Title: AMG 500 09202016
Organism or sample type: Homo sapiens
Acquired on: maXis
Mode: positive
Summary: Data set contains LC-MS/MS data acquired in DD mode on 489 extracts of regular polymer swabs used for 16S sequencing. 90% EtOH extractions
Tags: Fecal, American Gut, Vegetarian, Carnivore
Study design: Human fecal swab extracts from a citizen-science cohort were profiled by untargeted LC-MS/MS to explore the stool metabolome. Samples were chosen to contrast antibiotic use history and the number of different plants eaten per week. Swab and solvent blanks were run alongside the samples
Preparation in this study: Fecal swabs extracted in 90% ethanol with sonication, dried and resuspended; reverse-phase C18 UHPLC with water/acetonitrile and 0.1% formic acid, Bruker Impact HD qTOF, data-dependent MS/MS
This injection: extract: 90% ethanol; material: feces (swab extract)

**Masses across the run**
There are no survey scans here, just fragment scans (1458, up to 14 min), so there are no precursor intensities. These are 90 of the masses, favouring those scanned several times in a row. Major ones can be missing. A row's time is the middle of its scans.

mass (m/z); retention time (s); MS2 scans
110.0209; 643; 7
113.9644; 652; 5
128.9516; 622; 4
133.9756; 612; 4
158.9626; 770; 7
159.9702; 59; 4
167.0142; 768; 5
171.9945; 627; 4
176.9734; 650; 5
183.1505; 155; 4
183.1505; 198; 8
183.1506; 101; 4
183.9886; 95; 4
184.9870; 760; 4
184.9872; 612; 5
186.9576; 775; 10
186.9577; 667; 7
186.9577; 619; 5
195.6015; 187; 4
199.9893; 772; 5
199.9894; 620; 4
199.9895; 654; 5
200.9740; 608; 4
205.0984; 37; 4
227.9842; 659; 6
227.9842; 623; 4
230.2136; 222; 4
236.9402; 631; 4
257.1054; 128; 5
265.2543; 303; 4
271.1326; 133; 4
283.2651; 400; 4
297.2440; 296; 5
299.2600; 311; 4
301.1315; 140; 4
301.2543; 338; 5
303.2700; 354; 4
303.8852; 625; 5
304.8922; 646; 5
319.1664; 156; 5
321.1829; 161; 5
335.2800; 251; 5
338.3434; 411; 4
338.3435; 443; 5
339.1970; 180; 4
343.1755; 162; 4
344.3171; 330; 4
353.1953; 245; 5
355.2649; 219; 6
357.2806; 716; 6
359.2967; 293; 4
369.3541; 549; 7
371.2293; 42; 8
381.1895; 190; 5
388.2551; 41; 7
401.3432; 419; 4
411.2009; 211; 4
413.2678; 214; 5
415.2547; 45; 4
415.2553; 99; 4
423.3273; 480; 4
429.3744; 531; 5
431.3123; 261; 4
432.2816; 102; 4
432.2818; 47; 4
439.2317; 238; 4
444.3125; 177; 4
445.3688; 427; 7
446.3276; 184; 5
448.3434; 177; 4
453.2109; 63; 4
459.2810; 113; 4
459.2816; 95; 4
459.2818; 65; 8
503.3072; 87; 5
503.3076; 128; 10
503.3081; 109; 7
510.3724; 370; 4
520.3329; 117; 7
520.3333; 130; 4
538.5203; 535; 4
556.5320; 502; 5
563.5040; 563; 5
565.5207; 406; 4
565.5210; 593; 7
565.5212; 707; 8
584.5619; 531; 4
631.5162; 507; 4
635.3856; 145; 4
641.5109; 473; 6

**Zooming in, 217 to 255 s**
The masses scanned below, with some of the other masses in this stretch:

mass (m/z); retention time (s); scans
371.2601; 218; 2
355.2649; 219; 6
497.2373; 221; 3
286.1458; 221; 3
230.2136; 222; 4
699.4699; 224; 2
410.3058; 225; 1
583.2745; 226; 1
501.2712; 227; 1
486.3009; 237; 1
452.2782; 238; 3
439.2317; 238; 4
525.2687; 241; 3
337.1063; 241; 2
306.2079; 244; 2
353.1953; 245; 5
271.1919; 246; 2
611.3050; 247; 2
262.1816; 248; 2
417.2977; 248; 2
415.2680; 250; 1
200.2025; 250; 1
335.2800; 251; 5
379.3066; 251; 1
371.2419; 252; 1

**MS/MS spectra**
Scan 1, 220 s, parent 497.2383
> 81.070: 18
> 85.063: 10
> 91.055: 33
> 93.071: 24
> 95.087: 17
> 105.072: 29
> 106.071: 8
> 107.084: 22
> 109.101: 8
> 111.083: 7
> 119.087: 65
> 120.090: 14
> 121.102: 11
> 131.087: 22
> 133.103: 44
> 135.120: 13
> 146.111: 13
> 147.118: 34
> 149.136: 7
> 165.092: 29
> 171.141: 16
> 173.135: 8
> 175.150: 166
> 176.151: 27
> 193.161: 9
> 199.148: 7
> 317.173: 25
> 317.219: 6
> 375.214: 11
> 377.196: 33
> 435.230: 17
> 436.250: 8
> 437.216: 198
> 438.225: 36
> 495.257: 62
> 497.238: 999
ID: Best ion formula, uncertain: C23H38NaO10+.
Annotated peaks:
497.238: C23H38NaO10+ precursor
437.216: C21H34NaO8+
375.214: C20H32NaO5+
317.173: C17H26NaO4+
193.161: C13H21O+
175.150: C13H19+
171.141: C10H19O2+
165.092: C10H13O2+
147.118: C11H15+
133.103: C10H13+
131.087: C10H11+
121.102: C9H13+
119.087: C9H11+
109.101: C8H13+
95.087: C7H11+
93.071: C7H9+
91.055: C7H7+
81.070: C6H9+

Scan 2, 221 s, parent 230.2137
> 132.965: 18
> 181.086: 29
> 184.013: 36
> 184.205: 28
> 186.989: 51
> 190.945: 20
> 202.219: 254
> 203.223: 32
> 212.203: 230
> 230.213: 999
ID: Ion C13H28NO2+, likely [M+H]+ of C13H27NO2; structure open. A better scan would help confirm this.
Annotated peaks:
230.213: C13H28NO2+ precursor
212.203: C13H26NO+
202.219: C12H28NO+

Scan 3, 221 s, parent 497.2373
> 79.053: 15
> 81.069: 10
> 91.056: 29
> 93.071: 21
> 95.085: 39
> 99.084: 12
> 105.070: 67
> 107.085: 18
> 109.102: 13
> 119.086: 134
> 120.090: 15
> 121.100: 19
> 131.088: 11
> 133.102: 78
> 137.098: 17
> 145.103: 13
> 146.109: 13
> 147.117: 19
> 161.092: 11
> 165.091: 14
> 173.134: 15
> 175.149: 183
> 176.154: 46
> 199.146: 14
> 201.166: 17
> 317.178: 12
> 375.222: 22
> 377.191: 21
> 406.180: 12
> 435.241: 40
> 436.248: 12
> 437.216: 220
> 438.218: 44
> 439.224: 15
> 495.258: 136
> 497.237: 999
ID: Best ion formula, uncertain: C23H38NaO10+.
Annotated peaks:
497.237: C23H38NaO10+ precursor
437.216: C21H34NaO8+
435.241: C22H36NaO7+
375.222: C22H31O5+
201.166: C15H21+
175.149: C13H19+
173.134: C13H17+
165.091: C10H13O2+
145.103: C11H13+
137.098: C9H13O+
133.102: C10H13+
119.086: C9H11+
109.102: C8H13+
105.070: C8H9+
95.085: C7H11+
93.071: C7H9+
91.056: C7H7+

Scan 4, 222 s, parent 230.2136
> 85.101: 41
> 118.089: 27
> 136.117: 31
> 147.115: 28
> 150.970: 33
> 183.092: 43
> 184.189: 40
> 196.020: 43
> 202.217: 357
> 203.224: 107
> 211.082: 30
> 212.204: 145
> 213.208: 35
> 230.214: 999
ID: Ion C13H28NO2+, likely [M+H]+ of C13H27NO2; structure open. A better scan would help confirm this.
Annotated peaks:
230.214: C13H28NO2+ precursor
202.217: C12H28NO+
85.101: C6H13+

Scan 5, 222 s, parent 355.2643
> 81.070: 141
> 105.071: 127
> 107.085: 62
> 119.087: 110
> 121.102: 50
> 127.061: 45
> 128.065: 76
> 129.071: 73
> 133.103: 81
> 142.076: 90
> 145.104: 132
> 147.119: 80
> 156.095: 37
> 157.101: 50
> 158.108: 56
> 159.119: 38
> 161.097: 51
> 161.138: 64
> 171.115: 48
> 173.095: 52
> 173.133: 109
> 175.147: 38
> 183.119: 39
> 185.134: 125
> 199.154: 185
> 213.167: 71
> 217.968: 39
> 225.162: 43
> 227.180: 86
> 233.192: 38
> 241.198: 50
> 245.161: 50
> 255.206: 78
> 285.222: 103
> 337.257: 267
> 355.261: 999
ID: Neutral losses: H2O to 337.257. Small ions: 159.119 C12H15+, 133.103 C10H13+, 129.071 C10H9+, 121.102 C9H13+, 119.087 C9H11+, 105.071 C8H9+. No formula scored well. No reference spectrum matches.

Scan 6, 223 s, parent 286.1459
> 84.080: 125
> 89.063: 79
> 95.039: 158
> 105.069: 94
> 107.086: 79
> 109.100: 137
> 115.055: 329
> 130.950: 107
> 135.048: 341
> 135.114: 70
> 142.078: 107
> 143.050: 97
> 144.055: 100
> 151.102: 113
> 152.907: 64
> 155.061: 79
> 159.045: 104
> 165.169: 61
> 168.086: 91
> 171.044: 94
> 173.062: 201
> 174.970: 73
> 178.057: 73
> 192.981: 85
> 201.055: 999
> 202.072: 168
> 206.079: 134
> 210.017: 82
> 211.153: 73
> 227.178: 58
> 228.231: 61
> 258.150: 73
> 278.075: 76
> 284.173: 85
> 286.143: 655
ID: [M+H]+ of C17H19NO3; best candidate, uncertain: Piperine, O=C(C=CC=Cc1ccc2c(c1)OCO2)N1CCCCC1. Class: Benzodioxoles.
Annotated peaks:
286.143: C17H20NO3+ precursor
258.150: C16H20NO2+
201.055: C12H9O3+
173.062: C11H9O2+
171.044: C11H7O2+
159.045: C10H7O2+
143.050: C10H7O+
115.055: C9H7+
107.086: C8H11+
105.069: C8H9+
84.080: C5H10N+
Possible structures for C17H19NO3 [M+H]+ (probability):
Piperine, O=C(C=CC=Cc1ccc2c(c1)OCO2)N1CCCCC1: 0.56
CC1CCCN1C(=O)C=CC=Cc1ccc2c(c1)OCO2: 0.04
O=C(C=CC=Cc1ccc2c(c1)COO2)N1CCCCC1: 0.04
other: 0.36

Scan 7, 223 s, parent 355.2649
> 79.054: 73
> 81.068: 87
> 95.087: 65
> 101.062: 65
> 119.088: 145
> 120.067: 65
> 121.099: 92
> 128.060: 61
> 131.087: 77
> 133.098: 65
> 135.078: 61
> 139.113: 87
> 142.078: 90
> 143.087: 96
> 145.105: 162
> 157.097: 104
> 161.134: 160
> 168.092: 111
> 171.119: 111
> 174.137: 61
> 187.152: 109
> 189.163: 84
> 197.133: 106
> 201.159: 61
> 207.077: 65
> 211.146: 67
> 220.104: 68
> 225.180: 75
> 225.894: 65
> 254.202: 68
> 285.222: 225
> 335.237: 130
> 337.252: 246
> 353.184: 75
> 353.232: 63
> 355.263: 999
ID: Best ion formula, uncertain: C24H35O2+.

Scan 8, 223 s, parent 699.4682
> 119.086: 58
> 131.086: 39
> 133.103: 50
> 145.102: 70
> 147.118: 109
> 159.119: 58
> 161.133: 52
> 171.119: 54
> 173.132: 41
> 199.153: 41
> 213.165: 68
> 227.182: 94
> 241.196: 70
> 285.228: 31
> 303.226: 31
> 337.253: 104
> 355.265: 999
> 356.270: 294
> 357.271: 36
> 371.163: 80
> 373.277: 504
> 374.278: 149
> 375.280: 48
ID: Small ions: 161.133 C12H17+, 147.118 C11H15+, 145.102 C11H13+. No formula scored well. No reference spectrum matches.

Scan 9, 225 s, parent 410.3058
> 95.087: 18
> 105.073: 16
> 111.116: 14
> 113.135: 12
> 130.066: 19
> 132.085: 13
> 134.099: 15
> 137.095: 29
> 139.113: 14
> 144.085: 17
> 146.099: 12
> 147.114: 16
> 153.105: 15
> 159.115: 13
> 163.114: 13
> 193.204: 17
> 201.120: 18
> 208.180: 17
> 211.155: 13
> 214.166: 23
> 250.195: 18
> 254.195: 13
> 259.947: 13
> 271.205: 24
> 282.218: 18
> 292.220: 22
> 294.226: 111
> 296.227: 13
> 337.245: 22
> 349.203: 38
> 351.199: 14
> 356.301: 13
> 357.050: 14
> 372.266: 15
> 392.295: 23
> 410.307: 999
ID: Neutral losses: H2O to 392.295. Small ions: 130.066 C9H8N+, 113.135 C8H17+, 111.116 C8H15+, 95.087 C7H11+. No formula scored well. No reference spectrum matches.

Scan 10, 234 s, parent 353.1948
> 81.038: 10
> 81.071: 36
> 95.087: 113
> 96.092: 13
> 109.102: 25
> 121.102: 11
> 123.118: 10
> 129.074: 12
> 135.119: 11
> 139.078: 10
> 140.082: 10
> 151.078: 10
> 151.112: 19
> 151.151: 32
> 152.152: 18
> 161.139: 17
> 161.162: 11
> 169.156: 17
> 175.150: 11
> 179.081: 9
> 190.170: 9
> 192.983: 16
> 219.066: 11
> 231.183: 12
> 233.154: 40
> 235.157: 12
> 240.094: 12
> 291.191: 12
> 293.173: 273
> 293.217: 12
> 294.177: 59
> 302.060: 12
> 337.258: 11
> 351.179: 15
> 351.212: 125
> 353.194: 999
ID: Best ion formula, uncertain: C17H30NaO6+. A better scan would help confirm this.
Annotated peaks:
353.194: C17H30NaO6+ precursor
293.173: C15H26NaO4+
151.112: C10H15O+
109.102: C8H13+
95.087: C7H11+
81.071: C6H9+

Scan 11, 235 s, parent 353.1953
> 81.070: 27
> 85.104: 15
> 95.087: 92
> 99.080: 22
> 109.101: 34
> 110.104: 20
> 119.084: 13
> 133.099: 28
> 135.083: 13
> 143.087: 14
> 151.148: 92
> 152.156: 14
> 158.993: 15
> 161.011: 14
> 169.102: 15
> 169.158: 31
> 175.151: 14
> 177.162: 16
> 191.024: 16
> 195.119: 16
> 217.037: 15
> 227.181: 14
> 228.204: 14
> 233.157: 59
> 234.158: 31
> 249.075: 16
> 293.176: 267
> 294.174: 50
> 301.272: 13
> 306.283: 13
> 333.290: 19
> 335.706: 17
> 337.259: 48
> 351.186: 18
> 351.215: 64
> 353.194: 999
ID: Best ion formula, uncertain: C17H30NaO6+. A better scan would help confirm this.
Annotated peaks:
353.194: C17H30NaO6+ precursor
233.157: C15H21O2+
195.119: C15H15+
169.158: C11H21O+
169.102: C13H13+
143.087: C11H11+
99.080: C6H11O+
95.087: C7H11+
81.070: C6H9+

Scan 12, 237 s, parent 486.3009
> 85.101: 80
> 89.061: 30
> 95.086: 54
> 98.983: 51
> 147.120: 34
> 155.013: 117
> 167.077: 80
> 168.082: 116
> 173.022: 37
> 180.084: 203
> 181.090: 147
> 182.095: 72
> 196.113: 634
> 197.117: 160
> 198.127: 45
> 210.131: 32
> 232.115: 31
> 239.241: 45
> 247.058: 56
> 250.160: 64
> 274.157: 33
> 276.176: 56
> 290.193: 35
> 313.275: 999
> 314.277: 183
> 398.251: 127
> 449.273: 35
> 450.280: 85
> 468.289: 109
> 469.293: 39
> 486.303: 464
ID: Neutral losses: H2O to 468.289. Small ions: 95.086 C7H11+, 85.101 C6H13+. Tentative formulas, best first: C24H44N3O5S+ 0.31. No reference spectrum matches.

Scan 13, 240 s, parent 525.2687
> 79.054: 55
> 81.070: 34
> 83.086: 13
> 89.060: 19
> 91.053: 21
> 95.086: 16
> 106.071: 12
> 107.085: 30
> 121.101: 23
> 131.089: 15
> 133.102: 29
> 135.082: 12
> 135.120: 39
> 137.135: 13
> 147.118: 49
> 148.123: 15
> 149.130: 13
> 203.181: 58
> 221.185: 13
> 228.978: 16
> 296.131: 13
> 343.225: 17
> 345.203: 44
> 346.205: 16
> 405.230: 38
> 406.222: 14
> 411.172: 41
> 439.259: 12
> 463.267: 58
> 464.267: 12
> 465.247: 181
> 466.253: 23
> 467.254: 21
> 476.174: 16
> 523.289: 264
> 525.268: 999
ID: Best ion formula, uncertain: C25H42NaO10+. A better scan would help confirm this.
Annotated peaks:
525.268: C25H42NaO10+ precursor
465.247: C23H38NaO8+
463.267: C24H40NaO7+
439.259: C20H39O10+
345.203: C19H30NaO4+
343.225: C20H32NaO3+
203.181: C15H23+
147.118: C11H15+
135.082: C9H11O+
133.102: C10H13+
95.086: C7H11+
89.060: C4H9O2+
83.086: C6H11+
81.070: C6H9+
79.054: C6H7+

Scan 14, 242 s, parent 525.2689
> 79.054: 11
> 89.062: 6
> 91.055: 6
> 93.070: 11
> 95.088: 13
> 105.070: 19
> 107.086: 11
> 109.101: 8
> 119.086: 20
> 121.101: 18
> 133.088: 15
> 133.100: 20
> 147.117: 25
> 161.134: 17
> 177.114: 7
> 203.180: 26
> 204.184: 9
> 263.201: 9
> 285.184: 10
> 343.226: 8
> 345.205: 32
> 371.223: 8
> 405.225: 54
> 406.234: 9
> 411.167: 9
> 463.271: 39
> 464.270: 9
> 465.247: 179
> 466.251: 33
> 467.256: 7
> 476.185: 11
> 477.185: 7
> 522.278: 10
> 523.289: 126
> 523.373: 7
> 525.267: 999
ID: Best ion formula, uncertain: C25H42NaO10+. A better scan would help confirm this.
Annotated peaks:
525.267: C25H42NaO10+ precursor
465.247: C23H38NaO8+
463.271: C24H40NaO7+
411.167: C18H28NaO9+
405.225: C21H34NaO6+
345.205: C19H30NaO4+
203.180: C15H23+
161.134: C12H17+
133.088: C6H13O3+
121.101: C9H13+
119.086: C9H11+
109.101: C8H13+
107.086: C8H11+
105.070: C8H9+
93.070: C7H9+
79.054: C6H7+

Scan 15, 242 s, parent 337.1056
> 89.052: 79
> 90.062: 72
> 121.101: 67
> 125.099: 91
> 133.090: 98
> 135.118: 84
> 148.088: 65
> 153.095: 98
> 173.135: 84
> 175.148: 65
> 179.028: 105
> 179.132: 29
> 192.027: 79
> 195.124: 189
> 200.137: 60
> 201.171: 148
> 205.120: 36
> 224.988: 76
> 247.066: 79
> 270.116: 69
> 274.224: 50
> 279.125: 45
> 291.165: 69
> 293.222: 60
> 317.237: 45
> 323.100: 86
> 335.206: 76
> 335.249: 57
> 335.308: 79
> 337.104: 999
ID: Best ion formula, uncertain: C18H18NaO5+. A better scan would help confirm this.

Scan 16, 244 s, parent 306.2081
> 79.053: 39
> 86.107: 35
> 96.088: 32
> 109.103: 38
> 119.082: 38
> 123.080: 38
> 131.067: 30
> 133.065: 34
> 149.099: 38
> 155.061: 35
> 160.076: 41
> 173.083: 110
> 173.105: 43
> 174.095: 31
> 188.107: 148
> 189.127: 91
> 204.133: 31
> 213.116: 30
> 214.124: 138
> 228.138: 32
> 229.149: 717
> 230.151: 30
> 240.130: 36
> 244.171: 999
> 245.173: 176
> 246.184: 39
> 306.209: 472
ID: Ion C18H28NO3+, likely [M+H]+ of C18H27NO3; structure open.
Annotated peaks:
306.209: C18H28NO3+ precursor
244.171: C16H22NO+
188.107: C12H14NO+
160.076: C10H10NO+

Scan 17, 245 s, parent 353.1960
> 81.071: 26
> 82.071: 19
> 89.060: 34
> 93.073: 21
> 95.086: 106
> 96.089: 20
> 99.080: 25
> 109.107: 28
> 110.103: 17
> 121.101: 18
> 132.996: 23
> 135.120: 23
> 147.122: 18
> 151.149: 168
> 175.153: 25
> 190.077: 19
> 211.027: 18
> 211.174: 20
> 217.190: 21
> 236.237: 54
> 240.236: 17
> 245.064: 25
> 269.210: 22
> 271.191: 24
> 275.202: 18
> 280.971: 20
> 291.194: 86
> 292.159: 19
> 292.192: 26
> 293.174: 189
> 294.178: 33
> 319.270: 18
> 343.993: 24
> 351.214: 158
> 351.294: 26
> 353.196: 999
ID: Best ion formula, uncertain: C17H30NaO6+. A better scan would help confirm this.
Annotated peaks:
353.196: C17H30NaO6+ precursor
293.174: C15H26NaO4+
291.194: C16H28NaO3+
275.202: C16H28NaO2+
151.149: C11H19+
121.101: C9H13+
99.080: C6H11O+
95.086: C7H11+
89.060: C4H9O2+
81.071: C6H9+

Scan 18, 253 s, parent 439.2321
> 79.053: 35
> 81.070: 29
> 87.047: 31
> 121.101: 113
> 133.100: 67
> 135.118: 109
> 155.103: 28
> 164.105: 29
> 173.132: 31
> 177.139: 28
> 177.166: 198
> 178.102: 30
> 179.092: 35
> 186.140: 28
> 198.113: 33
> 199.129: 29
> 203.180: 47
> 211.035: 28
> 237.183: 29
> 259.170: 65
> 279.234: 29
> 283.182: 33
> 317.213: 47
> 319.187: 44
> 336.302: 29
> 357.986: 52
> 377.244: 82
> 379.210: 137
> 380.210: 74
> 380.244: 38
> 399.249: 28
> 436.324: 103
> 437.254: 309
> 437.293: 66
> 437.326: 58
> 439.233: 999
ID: Best ion formula, uncertain: C21H36NaO8+. A better scan would help confirm this.
Annotated peaks:
439.233: C21H36NaO8+ precursor
379.210: C19H32NaO6+
319.187: C17H28NaO4+
279.234: C18H31O2+
259.170: C15H24NaO2+
237.183: C13H26NaO2+
203.180: C15H23+
179.092: C7H15O5+
177.166: C13H21+
135.118: C10H15+
121.101: C9H13+
81.070: C6H9+

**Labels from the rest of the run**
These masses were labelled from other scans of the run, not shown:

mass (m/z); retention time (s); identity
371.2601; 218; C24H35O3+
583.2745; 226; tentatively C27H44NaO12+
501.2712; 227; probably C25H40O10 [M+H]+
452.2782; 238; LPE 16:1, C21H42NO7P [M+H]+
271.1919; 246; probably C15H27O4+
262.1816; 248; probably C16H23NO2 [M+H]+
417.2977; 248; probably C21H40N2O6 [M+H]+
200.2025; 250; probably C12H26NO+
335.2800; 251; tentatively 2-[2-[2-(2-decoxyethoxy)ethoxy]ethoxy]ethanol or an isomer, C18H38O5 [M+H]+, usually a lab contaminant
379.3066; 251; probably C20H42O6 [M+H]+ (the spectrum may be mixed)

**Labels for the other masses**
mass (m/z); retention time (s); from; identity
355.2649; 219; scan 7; tentatively C24H35O2+
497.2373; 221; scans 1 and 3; tentatively C23H38NaO10+
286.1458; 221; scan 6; tentatively Piperine, C17H19NO3 [M+H]+
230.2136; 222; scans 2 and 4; probably C13H27NO2 [M+H]+
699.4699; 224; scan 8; not assigned
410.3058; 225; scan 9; not assigned
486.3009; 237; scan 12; not assigned
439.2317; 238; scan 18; tentatively C21H36NaO8+
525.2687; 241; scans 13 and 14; tentatively C25H42NaO10+
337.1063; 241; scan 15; tentatively C18H18NaO5+
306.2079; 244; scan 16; probably C18H27NO3 [M+H]+
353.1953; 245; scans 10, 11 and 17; tentatively C17H30NaO6+
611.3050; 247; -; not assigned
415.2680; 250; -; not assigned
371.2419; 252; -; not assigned